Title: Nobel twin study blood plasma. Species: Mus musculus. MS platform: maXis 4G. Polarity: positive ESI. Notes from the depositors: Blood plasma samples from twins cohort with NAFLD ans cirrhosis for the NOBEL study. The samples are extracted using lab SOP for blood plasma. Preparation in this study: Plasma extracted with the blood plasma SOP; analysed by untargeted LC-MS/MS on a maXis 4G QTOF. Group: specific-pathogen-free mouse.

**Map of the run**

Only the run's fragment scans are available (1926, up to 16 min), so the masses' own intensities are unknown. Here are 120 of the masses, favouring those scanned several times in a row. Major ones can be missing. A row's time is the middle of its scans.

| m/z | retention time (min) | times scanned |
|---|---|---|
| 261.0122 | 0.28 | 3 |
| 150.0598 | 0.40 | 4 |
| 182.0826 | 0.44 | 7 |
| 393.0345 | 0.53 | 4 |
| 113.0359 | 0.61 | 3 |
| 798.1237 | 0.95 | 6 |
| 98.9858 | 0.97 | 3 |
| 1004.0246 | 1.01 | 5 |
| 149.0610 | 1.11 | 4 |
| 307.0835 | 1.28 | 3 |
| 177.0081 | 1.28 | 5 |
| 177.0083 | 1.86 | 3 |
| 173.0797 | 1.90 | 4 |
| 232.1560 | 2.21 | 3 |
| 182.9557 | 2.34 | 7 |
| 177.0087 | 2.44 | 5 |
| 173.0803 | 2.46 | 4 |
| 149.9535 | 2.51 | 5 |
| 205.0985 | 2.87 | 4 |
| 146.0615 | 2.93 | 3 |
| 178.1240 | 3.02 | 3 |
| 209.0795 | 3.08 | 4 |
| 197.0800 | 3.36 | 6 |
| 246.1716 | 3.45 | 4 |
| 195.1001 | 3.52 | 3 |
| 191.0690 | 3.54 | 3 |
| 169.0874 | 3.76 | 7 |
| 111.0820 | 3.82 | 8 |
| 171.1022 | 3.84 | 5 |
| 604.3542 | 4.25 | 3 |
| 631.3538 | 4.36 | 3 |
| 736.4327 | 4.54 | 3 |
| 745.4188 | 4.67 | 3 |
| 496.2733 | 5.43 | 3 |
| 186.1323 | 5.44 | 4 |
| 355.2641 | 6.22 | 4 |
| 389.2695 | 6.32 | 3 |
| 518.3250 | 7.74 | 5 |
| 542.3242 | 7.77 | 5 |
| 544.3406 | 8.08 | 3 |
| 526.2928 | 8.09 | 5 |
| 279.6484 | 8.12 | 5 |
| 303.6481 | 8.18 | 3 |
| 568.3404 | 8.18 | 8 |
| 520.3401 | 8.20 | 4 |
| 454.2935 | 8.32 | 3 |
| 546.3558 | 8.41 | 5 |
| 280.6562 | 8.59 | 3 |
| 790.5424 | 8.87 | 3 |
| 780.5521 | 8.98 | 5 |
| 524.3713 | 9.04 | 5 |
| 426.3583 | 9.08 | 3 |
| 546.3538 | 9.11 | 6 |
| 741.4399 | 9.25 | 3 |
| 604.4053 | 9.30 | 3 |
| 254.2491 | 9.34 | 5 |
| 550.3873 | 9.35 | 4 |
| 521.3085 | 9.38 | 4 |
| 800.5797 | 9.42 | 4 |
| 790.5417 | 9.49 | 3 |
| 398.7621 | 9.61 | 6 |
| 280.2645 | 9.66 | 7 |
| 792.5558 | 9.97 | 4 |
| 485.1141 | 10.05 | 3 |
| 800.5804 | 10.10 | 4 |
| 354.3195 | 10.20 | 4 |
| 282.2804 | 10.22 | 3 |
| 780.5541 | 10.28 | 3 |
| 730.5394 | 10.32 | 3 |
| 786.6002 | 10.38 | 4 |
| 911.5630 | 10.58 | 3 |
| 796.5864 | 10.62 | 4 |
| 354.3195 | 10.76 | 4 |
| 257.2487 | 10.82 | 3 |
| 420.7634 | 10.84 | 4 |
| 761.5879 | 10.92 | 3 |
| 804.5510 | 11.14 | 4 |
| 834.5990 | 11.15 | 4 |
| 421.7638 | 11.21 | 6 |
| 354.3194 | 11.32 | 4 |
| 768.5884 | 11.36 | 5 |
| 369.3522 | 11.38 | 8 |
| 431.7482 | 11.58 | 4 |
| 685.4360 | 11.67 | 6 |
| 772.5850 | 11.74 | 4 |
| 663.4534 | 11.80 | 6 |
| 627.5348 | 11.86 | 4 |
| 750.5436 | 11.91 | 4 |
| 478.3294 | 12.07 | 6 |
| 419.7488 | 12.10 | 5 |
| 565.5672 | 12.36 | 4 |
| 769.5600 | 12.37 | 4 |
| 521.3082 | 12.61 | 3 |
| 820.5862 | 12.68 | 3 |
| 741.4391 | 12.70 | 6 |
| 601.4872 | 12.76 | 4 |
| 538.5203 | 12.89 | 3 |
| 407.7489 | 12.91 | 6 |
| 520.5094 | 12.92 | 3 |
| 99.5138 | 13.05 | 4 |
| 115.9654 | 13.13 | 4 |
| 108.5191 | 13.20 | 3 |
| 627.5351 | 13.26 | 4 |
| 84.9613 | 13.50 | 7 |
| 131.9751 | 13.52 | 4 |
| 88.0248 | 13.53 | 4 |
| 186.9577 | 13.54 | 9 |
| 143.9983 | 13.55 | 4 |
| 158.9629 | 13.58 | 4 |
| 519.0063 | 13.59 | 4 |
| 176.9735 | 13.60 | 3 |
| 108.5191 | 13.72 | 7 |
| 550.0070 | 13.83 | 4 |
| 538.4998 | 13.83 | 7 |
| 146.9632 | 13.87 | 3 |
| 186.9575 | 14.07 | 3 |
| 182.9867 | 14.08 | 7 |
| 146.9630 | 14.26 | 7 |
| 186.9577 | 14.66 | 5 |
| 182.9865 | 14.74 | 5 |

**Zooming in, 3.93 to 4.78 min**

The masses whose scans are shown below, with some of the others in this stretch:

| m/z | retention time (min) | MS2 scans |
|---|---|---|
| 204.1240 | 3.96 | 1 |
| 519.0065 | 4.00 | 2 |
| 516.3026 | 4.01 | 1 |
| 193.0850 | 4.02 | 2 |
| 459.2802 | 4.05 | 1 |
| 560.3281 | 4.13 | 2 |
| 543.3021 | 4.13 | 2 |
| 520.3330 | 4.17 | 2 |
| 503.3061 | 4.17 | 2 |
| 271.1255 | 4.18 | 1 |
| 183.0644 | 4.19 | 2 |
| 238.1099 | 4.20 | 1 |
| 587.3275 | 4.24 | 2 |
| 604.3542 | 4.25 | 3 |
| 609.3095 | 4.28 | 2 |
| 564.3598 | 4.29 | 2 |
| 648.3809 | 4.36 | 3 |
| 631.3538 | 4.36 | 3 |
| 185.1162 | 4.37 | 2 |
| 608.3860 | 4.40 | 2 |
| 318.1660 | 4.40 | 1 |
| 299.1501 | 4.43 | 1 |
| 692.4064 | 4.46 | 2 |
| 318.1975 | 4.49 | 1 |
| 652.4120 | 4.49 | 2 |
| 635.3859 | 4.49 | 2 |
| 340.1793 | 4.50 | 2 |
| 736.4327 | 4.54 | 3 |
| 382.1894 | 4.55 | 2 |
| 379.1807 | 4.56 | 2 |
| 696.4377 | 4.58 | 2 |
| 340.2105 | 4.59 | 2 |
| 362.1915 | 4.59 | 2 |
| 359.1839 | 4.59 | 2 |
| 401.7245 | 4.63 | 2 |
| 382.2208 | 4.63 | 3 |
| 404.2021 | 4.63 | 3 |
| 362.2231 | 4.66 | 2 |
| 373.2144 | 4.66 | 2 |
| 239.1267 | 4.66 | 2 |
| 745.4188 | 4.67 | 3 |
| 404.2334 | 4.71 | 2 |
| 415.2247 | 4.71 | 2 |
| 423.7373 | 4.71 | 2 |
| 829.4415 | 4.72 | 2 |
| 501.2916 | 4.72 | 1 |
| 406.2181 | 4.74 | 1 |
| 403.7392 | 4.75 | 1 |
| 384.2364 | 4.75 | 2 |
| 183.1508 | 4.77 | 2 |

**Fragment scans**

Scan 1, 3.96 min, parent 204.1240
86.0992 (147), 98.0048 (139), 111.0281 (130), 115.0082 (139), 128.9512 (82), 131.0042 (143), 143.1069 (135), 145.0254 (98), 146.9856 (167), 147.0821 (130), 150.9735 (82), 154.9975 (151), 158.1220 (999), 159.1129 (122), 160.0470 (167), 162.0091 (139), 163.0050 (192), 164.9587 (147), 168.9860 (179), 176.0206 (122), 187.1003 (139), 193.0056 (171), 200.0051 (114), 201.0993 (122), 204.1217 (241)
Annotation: The ion is C9H18NO4+. This scan alone may not settle the call. Some main peaks are unassigned, so the spectrum may be mixed.

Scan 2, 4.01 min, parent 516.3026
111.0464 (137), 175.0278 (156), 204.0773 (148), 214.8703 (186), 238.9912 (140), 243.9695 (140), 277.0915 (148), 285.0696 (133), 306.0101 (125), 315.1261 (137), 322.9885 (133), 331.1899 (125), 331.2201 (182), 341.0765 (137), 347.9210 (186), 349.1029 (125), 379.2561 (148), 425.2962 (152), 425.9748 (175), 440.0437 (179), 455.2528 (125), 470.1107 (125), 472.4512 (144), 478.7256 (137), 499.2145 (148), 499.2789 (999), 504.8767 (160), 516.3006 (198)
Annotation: Tentative composition C22H46NO12+. This scan alone may not settle the call.

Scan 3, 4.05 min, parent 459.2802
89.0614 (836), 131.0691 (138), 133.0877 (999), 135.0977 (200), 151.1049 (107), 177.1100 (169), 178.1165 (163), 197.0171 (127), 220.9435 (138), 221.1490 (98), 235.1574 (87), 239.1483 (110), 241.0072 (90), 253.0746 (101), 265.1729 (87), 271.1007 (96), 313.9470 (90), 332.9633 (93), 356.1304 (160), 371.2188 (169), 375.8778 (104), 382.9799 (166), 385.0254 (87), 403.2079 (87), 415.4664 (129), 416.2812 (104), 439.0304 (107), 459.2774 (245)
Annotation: Likely decaethylene glycol, OCCOCCOCCOCCOCCOCCOCCOCCOCCOCCO (C20H42O11, [M+H]+).

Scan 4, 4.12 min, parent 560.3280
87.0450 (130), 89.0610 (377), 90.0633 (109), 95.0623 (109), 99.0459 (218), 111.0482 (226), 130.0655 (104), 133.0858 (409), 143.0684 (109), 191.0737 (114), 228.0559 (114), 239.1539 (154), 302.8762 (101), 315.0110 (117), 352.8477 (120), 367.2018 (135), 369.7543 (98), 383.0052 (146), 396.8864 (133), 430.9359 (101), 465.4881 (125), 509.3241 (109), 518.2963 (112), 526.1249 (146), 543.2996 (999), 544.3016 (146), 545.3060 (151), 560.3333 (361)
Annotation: The ion is C24H50NO13+. This scan alone may not settle the call.

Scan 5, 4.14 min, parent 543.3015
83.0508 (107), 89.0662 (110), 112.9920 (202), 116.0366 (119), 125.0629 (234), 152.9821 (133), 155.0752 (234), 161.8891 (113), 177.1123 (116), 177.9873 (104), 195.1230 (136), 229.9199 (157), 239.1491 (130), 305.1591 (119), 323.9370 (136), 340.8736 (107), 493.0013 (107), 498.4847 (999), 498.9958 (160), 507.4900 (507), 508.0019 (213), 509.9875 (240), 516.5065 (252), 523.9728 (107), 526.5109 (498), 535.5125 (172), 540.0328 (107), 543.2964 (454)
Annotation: Tentative composition C24H47O13+. This scan alone may not settle the call. Some main peaks are unassigned, so the spectrum may be mixed.

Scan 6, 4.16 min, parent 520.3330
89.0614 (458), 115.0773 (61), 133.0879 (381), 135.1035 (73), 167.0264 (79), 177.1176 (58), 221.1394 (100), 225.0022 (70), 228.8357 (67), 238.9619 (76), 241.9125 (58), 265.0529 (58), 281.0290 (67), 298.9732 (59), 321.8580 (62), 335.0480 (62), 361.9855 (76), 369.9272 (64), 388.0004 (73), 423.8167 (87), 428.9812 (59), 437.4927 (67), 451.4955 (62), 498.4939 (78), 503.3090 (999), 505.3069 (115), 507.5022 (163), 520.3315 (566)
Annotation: Precursor loses NH3 to 503.3090.

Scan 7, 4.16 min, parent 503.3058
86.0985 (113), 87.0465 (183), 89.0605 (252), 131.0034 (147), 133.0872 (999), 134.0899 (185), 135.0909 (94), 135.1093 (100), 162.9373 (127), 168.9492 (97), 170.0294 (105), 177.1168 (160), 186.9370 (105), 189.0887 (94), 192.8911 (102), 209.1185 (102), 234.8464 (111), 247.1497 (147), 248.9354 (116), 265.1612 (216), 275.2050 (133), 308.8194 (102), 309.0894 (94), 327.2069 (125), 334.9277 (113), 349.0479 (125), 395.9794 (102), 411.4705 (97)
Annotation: Likely undecaethylene glycol, OCCOCCOCCOCCOCCOCCOCCOCCOCCOCCOCCO (C22H46O12, [M+H]+). Some main peaks are unassigned, so the spectrum may be mixed.

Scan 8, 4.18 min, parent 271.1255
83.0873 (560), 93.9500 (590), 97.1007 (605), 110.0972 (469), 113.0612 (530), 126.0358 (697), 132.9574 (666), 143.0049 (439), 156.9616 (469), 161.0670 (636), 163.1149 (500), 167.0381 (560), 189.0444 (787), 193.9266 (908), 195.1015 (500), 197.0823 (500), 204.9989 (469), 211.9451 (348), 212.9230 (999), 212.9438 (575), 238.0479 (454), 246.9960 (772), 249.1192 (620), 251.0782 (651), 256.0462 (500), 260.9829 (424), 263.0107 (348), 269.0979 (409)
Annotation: No annotation.

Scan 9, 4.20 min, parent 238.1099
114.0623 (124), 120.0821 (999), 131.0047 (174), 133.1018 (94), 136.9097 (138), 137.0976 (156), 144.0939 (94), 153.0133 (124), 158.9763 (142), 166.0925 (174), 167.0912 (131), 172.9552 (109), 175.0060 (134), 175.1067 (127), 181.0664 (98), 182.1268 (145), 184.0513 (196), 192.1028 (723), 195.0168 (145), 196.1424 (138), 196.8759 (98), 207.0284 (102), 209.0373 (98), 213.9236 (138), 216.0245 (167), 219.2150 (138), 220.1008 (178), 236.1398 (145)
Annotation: Precursor loses H2O to 220.1008.

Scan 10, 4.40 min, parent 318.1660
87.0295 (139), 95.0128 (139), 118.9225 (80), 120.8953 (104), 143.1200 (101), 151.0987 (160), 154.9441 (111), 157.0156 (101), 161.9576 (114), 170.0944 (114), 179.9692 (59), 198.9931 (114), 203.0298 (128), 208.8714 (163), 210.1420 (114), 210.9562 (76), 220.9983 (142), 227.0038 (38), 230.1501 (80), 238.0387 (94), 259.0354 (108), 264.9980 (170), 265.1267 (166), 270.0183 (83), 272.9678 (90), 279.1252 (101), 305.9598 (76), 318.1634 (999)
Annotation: No confident match or formula.

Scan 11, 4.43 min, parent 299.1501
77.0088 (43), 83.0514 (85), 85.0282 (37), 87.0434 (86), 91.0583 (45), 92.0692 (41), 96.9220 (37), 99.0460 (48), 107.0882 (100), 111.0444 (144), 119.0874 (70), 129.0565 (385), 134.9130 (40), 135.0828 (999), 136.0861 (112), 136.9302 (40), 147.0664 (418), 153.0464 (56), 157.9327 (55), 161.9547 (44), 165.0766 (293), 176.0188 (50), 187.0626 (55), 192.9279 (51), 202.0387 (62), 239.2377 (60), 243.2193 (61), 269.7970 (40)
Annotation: Likely formula C15H22O6 ([M+H]+, ion C15H23O6+). This scan alone may not settle the call. Confidence 0.90.
Possible structures for C15H22O6 [M+H]+ (probability): Cc1ccc(C2OCC(O)C(C(O)C(O)CO)O2)cc1C (14%) | Cc1ccc(C2OC(CO)C(O)C(C(O)CO)O2)cc1C (7%) | Cc1ccc(C2OCC(O)C(C(O)C(O)CO)O2)c(C)c1 (5%) | none of these (74%)
Peak formulas, by exact mass: 111.0444: C6H7O2+ | 119.0874: C9H11+ | 129.0565: C6H9O3+ | 147.0664: C6H11O4+ | 165.0766: C6H13O5+ | 187.0626: C8H11O5+

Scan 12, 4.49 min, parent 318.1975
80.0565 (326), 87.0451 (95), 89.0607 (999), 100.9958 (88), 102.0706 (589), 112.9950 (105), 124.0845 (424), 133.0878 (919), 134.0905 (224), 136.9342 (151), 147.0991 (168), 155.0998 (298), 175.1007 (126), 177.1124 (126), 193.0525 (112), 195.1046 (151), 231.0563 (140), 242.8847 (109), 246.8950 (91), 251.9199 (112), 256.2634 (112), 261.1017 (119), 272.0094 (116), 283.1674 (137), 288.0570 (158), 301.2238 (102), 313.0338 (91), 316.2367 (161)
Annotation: Unassigned.

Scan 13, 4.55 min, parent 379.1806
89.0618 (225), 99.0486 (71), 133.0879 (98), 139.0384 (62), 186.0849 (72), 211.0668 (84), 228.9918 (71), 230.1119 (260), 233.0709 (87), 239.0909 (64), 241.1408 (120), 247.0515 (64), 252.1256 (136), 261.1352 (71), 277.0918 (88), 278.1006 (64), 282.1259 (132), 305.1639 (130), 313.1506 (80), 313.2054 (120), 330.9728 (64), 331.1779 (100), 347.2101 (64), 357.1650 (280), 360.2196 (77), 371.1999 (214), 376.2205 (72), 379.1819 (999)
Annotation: Precursor loses CH4S to 331.1779.

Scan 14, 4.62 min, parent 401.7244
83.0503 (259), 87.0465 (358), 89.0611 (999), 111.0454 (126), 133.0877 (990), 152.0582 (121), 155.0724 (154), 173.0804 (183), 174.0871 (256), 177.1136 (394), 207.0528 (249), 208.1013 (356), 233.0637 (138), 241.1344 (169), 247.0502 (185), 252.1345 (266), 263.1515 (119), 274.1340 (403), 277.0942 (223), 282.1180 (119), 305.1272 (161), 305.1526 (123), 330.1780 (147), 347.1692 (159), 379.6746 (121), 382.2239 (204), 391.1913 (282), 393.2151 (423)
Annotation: Not annotated.

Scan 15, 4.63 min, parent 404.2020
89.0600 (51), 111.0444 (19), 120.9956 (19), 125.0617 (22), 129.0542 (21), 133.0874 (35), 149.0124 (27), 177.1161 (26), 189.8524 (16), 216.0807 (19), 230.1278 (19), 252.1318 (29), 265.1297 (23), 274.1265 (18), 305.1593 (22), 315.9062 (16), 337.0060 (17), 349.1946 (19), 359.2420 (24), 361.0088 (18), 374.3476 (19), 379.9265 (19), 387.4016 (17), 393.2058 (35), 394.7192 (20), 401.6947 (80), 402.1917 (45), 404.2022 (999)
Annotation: Unknown.

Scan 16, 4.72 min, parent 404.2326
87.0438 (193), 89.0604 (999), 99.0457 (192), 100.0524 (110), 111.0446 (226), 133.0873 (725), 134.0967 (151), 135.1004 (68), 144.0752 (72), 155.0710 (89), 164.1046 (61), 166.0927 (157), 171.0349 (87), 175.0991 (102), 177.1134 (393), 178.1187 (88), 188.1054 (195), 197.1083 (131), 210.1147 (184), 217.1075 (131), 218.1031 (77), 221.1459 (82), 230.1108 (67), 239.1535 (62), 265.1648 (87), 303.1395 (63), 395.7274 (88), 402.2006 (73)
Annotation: Unknown.

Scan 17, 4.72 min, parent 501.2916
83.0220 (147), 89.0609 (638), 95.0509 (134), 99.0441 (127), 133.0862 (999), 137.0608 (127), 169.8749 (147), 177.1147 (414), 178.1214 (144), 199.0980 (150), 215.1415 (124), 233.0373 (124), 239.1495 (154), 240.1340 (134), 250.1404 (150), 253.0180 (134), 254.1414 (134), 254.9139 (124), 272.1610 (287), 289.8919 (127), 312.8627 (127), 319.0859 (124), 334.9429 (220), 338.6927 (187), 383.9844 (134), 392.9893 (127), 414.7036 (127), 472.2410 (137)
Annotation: No annotation.

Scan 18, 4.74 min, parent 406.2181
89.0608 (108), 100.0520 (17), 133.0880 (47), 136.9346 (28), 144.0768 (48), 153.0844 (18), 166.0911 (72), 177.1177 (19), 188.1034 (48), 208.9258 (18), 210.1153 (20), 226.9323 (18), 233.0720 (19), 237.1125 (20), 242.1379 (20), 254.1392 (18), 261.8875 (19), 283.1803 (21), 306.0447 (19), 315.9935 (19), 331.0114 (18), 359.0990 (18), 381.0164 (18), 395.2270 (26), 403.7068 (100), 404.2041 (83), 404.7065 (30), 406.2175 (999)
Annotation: Unassigned.

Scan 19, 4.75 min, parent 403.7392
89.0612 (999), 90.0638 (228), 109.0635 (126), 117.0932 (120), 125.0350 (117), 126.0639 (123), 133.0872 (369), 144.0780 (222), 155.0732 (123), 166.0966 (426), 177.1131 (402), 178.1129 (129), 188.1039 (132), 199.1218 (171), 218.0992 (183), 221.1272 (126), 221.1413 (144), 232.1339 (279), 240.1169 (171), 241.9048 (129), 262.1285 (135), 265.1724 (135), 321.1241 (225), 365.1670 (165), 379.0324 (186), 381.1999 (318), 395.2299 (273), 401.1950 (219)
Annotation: Unknown.

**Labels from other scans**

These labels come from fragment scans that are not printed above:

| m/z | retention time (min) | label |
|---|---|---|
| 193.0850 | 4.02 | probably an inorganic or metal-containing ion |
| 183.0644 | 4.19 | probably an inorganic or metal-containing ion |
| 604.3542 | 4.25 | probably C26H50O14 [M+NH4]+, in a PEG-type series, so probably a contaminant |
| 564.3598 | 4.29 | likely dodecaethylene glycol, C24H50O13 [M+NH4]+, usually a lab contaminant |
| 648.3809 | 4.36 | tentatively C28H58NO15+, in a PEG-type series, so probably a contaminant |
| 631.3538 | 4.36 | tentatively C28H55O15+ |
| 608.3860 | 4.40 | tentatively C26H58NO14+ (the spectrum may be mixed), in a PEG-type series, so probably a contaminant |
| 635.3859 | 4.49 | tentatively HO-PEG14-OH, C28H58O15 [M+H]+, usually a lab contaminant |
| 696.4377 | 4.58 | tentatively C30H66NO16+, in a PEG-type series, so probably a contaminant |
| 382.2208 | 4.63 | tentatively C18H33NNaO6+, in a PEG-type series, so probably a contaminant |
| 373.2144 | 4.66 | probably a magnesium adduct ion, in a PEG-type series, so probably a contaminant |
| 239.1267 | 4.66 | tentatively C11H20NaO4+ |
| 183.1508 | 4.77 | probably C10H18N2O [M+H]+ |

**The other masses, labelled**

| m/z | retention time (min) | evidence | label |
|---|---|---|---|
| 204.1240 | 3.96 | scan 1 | probably C9H18NO4+ (the spectrum may be mixed) |
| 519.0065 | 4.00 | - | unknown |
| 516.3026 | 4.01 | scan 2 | tentatively C22H46NO12+, in a PEG-type series, so probably a contaminant |
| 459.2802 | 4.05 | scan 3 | likely decaethylene glycol, C20H42O11 [M+H]+, usually a lab contaminant |
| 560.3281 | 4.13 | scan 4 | probably C24H50NO13+, in a PEG-type series, so probably a contaminant |
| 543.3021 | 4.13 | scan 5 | tentatively C24H47O13+ (the spectrum may be mixed) |
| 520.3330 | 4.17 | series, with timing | probably [M+NH4]+ of the molecule that gives 503.3061 (likely undecaethylene glycol), usually a lab contaminant |
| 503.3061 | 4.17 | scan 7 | likely undecaethylene glycol, C22H46O12 [M+H]+ (the spectrum may be mixed), usually a lab contaminant |
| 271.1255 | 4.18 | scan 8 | unknown |
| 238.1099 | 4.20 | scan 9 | unknown |
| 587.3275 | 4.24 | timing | probably [M+H]+ of the molecule that gives 604.3542 (C26H50O14), in a PEG-type series, so probably a contaminant |
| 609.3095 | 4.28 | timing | probably [M+Na]+ of the molecule that gives 604.3542 (C26H50O14), in a PEG-type series, so probably a contaminant |
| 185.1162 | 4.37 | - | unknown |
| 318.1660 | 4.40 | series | likely an ethoxylated polymer, one of a series 44.026 Da apart in neutral mass |
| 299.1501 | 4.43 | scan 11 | probably C15H22O6 [M+H]+ |
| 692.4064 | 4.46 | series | likely an ethoxylated polymer, one of a series 44.026 Da apart in neutral mass |
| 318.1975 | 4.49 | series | likely an ethoxylated polymer, one of a series 44.026 Da apart in neutral mass |
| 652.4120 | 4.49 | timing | probably [M+NH4]+ of the molecule that gives 635.3859 (tentatively HO-PEG14-OH), usually a lab contaminant |
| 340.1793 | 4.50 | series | likely an ethoxylated polymer, one of a series 44.026 Da apart in neutral mass |
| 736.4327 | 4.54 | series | likely an ethoxylated polymer, one of a series 44.026 Da apart in neutral mass |
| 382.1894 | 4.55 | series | likely an ethoxylated polymer, one of a series 44.026 Da apart in neutral mass |
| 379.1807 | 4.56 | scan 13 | unknown |
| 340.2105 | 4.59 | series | likely an ethoxylated polymer, one of a series 44.026 Da apart in neutral mass |
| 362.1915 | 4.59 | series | likely an ethoxylated polymer, one of a series 44.026 Da apart in neutral mass |
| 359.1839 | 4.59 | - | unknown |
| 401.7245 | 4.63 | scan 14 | unknown |
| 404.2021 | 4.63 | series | likely an ethoxylated polymer, one of a series 44.026 Da apart in neutral mass |
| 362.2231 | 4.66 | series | likely an ethoxylated polymer, one of a series 44.026 Da apart in neutral mass |
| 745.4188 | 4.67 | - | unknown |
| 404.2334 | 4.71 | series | likely an ethoxylated polymer, one of a series 44.026 Da apart in neutral mass |
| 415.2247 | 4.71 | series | likely an ethoxylated polymer, one of a series 44.026 Da apart in neutral mass |
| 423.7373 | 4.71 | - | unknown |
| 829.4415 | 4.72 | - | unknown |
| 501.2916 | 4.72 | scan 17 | unknown |
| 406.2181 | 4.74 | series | likely an ethoxylated polymer, one of a series 44.026 Da apart in neutral mass |
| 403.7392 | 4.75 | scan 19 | unknown |
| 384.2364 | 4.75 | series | likely an ethoxylated polymer, one of a series 44.026 Da apart in neutral mass |

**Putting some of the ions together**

- At 4.17 min, 2 masses probably come from one molecule, likely undecaethylene glycol (C22H46O12), usually a lab contaminant: 503.3061 [M+H]+ and 520.3330 [M+NH4]+.
- At 4.25 min, 3 masses probably come from one molecule, C26H50O14, in a PEG-type series, so probably a contaminant: 604.3542 [M+NH4]+, 587.3275 [M+H]+ and 609.3095 [M+Na]+.
- At 4.49 min, 2 masses probably come from one molecule, tentatively HO-PEG14-OH (C28H58O15), usually a lab contaminant: 635.3859 [M+H]+ and 652.4120 [M+NH4]+.